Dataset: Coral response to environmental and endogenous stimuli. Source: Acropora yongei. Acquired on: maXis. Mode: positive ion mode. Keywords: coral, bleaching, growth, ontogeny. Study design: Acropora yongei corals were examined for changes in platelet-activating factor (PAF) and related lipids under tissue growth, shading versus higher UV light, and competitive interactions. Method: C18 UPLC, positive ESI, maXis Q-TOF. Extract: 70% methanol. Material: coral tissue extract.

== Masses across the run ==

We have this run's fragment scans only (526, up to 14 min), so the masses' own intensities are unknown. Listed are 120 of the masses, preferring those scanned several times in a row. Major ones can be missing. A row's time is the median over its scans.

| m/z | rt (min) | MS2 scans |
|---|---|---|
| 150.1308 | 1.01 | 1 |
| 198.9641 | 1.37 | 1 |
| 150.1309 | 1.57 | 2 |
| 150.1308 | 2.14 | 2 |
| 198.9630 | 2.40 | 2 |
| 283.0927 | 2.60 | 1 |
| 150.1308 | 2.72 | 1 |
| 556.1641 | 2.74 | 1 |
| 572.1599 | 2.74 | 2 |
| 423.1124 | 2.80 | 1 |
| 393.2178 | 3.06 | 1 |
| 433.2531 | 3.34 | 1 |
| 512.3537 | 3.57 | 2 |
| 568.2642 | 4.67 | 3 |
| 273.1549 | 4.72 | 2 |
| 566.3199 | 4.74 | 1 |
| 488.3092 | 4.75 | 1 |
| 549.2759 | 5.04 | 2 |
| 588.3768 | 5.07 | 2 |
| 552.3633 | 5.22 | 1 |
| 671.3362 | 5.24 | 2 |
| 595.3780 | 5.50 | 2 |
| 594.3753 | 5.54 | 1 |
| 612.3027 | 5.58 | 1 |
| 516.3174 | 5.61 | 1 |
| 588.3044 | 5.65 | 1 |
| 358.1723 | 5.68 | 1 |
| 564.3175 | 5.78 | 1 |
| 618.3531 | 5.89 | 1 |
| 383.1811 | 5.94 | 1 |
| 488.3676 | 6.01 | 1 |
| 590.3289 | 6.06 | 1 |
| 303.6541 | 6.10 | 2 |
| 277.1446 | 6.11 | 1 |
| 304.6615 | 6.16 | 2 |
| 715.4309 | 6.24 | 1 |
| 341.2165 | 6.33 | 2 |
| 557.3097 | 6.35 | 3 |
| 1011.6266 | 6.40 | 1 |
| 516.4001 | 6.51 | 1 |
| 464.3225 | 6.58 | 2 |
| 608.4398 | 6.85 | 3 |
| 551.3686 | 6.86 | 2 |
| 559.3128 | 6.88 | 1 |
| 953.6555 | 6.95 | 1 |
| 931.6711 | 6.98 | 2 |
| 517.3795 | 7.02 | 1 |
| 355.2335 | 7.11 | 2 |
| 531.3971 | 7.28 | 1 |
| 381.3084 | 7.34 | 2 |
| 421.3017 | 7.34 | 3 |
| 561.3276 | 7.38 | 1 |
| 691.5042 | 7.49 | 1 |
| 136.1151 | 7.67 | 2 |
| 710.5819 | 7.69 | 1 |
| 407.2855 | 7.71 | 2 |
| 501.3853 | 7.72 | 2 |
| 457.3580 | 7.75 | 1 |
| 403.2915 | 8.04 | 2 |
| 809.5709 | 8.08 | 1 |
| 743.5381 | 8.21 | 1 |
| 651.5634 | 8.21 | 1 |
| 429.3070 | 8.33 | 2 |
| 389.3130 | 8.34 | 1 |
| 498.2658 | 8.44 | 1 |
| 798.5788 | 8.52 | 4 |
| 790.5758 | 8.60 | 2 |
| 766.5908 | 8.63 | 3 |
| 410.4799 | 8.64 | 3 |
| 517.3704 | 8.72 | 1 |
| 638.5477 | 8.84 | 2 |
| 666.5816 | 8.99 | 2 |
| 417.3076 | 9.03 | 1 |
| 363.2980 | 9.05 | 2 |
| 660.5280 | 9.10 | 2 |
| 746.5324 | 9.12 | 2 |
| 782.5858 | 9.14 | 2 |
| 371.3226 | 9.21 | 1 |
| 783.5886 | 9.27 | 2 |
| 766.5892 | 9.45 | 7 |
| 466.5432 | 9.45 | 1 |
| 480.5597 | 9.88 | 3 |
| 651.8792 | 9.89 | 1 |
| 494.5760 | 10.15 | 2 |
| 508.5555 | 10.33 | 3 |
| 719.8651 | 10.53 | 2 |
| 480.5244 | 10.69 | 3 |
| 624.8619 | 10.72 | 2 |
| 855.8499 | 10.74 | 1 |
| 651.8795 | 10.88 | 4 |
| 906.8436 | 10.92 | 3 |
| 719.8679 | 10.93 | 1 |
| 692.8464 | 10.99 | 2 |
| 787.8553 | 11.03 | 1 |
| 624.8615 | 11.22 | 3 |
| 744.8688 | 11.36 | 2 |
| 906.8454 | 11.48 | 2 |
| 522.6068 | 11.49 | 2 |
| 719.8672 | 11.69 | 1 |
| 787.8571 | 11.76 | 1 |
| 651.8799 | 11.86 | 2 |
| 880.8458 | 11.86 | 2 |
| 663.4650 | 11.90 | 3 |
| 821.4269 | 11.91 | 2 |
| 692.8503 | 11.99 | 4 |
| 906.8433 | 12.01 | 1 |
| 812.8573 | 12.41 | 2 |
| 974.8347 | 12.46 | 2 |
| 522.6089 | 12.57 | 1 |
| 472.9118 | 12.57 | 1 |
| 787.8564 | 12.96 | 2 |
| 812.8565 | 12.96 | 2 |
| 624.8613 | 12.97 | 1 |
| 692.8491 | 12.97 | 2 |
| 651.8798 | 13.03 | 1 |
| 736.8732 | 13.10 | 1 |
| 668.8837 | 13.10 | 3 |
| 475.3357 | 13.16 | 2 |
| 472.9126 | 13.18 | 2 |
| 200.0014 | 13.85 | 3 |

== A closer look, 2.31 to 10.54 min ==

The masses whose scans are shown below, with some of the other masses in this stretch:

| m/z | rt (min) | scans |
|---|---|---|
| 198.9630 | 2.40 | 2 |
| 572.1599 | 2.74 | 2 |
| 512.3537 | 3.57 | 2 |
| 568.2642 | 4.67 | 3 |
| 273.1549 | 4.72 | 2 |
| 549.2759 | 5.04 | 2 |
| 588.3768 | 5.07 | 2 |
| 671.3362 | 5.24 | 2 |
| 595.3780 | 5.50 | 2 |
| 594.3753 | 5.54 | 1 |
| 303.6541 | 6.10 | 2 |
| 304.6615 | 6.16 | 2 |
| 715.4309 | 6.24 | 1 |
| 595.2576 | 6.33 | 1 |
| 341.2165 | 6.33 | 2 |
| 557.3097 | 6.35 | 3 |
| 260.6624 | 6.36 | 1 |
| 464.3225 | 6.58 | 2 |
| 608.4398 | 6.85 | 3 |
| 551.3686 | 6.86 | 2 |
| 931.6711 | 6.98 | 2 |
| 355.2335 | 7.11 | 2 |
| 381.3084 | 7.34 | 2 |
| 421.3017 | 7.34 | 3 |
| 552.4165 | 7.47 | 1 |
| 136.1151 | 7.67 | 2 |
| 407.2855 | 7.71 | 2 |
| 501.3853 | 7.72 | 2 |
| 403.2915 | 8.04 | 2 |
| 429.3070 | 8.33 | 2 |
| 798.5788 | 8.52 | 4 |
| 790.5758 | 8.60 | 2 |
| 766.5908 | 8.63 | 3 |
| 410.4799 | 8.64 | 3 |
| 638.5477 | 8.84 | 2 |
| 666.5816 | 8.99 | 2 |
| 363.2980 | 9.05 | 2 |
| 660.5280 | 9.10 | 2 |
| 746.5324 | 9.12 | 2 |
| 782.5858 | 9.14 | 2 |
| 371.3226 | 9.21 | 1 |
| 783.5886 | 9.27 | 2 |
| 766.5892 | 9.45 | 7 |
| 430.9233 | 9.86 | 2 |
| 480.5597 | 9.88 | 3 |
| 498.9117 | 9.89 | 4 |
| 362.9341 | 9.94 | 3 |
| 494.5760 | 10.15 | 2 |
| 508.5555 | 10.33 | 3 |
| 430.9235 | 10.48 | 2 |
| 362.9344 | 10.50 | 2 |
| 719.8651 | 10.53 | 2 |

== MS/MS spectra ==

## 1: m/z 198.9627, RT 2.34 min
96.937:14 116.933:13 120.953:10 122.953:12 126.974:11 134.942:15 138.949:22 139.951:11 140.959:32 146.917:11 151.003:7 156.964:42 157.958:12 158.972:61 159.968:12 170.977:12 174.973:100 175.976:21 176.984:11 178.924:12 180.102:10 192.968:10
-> Likely inorganic or metal-containing ion. A better scan would help confirm this.

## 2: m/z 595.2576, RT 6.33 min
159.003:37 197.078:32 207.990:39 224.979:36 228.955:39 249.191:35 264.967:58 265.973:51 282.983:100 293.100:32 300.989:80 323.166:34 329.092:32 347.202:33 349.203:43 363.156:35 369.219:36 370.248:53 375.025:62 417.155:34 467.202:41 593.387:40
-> Ion formula probably C25H48KO11S+. This ion alone may not settle the call.
Peak assignments:
  467.202 C22H36KO8+
  417.155 C17H30KO9+ loss of C8H18O2S
  363.156 C15H32KO5S+
  349.203 C17H33O5S+
  347.202 C19H32KO3+
  329.092 C11H21O9S+
  249.191 C13H29O2S+
  197.078 C9H18KS+

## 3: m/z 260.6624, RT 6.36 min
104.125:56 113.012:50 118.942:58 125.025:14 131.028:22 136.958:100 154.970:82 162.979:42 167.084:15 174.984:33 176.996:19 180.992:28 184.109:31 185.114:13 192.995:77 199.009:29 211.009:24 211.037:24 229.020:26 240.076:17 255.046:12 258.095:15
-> Likely inorganic or metal-containing ion. A better scan would help confirm this.

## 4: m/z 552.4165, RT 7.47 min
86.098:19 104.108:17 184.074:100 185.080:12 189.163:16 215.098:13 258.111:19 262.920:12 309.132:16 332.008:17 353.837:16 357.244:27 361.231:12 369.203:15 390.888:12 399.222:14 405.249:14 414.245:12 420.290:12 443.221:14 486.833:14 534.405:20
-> Tentatively Cholesteryl-phosphorylcholine, CC(C)CCCC(C)C1CCC2C3CC=C4CC(OP(=O)([O-])OCC[N+](C)(C)C)CCC4(C)C3CCC12C (C32H58NO4P, [M+H]+).

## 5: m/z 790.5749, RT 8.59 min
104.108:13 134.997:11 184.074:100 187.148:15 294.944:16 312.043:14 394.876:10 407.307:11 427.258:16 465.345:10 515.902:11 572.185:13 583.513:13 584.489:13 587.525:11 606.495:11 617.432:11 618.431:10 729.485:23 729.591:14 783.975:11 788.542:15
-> Tentatively the lipid PC O-38:7 (C46H80NO7P, [M+H]+). A better scan would help confirm this.
Peak assignments:
  617.432 C37H62O5P+ loss of C9H19NO2
  606.495 C37H69NO3P+ loss of C9H12O4
  583.513 C39H67O3+
  187.148 C14H19+
  104.108 C5H14NO+

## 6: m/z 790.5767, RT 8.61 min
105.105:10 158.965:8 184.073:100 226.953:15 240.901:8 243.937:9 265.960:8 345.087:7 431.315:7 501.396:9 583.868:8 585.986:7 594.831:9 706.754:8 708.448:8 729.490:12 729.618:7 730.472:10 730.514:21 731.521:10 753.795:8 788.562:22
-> Tentatively the lipid PC O-38:7 (C46H80NO7P, [M+H]+). A better scan would help confirm this.
Peak assignments:
  730.514 C43H73NO6P+ loss of C3H8O
  501.396 C32H53O4+
  431.315 C27H43O4+
  184.073 C5H15NO4P+

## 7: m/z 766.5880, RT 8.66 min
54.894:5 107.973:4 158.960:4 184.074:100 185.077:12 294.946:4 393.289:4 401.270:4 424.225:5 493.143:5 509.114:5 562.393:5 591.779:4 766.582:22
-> Ion formula probably C43H81N3O6P+.
Peak assignments:
  766.582 C43H81N3O6P+ (precursor)
  562.393 C28H57N3O6P+
  424.225 C22H35NO5P+
  158.960 C3N2O4P+

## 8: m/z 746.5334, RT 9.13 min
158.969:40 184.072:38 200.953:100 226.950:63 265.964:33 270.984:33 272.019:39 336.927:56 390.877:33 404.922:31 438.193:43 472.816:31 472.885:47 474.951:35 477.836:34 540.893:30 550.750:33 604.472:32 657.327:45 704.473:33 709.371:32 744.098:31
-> Ion formula probably C40H77NO9P+.

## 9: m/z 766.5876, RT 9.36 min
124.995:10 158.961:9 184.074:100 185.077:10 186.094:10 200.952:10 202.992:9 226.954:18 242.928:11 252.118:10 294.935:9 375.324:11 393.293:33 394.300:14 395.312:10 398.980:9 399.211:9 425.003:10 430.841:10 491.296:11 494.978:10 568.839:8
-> Ion formula probably C43H81N3O6P+.
Peak assignments:
  158.961 C3N2O4P+

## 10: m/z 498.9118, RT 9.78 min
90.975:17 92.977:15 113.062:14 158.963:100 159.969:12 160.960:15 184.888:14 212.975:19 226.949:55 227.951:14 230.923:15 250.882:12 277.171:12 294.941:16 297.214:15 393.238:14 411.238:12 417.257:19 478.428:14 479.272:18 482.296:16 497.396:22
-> Likely inorganic or metal-containing ion. A better scan would help confirm this.

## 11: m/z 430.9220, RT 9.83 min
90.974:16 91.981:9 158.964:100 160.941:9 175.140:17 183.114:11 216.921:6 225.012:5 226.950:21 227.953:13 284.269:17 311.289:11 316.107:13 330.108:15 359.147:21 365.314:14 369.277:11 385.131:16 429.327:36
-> Likely inorganic or metal-containing ion. A better scan would help confirm this.

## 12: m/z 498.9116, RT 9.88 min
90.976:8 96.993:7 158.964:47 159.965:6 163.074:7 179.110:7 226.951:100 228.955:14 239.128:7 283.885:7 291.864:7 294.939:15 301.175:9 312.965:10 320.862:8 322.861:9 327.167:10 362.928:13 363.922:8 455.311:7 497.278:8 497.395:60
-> Likely inorganic or metal-containing ion. A better scan would help confirm this.

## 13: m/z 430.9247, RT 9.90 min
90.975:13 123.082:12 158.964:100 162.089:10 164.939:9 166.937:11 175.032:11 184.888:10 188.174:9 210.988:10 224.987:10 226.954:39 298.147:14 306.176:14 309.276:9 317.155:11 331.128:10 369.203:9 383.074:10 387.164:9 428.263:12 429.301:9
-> Likely inorganic or metal-containing ion. A better scan would help confirm this.

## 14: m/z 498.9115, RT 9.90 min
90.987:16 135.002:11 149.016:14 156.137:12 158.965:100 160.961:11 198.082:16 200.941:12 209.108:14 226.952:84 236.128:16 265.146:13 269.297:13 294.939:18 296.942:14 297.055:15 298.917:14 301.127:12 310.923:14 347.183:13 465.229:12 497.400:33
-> Likely inorganic or metal-containing ion. A better scan would help confirm this.

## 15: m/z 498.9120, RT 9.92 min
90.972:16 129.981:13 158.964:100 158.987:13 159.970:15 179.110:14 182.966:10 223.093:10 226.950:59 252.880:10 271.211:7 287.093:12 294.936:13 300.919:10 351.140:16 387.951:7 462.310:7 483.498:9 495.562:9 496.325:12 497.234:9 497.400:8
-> Likely inorganic or metal-containing ion. A better scan would help confirm this.

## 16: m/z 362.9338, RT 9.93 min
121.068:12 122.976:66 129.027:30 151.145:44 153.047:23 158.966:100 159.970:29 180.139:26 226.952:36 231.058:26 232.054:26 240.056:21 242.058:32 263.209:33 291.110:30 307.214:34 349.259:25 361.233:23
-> Likely inorganic or metal-containing ion. A better scan would help confirm this.

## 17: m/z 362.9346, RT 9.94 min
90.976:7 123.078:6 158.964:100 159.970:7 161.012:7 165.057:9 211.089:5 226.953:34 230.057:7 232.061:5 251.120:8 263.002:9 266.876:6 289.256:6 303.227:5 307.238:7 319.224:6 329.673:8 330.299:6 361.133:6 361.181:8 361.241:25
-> Likely inorganic or metal-containing ion. A better scan would help confirm this.

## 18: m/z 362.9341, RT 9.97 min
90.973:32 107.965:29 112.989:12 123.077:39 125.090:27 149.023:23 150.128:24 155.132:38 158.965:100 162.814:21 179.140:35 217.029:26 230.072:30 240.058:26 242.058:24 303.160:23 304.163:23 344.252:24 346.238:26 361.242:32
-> Likely inorganic or metal-containing ion. A better scan would help confirm this.

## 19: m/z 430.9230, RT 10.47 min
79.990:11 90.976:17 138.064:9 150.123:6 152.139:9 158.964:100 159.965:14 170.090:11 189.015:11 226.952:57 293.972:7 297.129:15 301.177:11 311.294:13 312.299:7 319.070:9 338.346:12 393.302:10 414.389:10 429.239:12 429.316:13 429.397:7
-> Likely inorganic or metal-containing ion.

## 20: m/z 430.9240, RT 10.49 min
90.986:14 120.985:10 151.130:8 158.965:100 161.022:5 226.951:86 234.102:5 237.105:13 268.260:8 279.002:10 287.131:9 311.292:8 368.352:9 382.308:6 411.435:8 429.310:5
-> Likely inorganic or metal-containing ion. A better scan would help confirm this.

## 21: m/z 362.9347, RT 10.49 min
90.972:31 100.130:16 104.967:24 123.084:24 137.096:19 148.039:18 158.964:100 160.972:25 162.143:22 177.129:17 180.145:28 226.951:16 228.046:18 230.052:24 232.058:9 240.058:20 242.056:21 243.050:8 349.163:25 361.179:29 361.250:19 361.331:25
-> Likely inorganic or metal-containing ion. A better scan would help confirm this.

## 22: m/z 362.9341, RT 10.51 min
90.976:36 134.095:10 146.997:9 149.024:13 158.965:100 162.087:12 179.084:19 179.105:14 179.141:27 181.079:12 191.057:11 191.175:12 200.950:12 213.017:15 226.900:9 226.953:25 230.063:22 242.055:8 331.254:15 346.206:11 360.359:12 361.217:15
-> Likely inorganic or metal-containing ion. A better scan would help confirm this.

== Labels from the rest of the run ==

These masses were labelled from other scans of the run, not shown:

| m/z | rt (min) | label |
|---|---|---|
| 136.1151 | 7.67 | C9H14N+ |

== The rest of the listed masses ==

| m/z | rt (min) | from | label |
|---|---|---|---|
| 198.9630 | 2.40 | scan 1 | probably an inorganic or metal-containing ion |
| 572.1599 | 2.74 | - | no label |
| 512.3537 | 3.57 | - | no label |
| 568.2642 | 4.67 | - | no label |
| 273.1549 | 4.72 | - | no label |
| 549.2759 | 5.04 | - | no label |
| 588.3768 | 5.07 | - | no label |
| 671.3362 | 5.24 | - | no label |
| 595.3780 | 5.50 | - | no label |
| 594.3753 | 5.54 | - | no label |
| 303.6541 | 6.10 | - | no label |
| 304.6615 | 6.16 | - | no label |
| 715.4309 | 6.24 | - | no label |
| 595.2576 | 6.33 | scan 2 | tentatively C25H48KO11S+ |
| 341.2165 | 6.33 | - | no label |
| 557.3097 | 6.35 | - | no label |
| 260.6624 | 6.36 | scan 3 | probably an inorganic or metal-containing ion |
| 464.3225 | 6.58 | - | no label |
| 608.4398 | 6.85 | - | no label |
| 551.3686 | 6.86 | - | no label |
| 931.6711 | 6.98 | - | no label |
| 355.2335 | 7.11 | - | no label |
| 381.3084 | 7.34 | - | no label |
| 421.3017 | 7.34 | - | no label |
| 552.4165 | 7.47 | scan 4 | tentatively Cholesteryl-phosphorylcholine, C32H58NO4P [M+H]+ |
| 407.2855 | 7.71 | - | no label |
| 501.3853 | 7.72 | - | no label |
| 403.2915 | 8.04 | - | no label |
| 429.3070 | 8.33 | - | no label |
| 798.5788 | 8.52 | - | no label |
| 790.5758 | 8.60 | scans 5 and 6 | tentatively PC O-38:7, C46H80NO7P [M+H]+ |
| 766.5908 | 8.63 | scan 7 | tentatively C43H81N3O6P+ |
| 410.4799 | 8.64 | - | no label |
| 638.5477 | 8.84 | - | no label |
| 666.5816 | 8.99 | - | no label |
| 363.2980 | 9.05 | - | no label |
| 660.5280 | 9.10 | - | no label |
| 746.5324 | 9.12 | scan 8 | tentatively C40H77NO9P+ |
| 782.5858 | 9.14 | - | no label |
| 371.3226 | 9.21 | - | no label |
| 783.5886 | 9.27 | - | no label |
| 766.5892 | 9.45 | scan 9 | tentatively C43H81N3O6P+ |
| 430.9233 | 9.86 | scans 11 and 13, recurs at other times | probably an inorganic or metal-containing ion (perhaps background, or a peak's tail) |
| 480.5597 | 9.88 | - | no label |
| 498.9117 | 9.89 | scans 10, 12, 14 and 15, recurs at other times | probably an inorganic or metal-containing ion (perhaps background, or a peak's tail) |
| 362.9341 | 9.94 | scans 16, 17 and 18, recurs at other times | probably an inorganic or metal-containing ion (perhaps background, or a peak's tail) |
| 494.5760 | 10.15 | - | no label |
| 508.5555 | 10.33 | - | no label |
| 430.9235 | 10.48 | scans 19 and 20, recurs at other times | probably an inorganic or metal-containing ion (perhaps background, or a peak's tail) |
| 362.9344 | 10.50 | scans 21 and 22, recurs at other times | probably an inorganic or metal-containing ion (perhaps background, or a peak's tail) |
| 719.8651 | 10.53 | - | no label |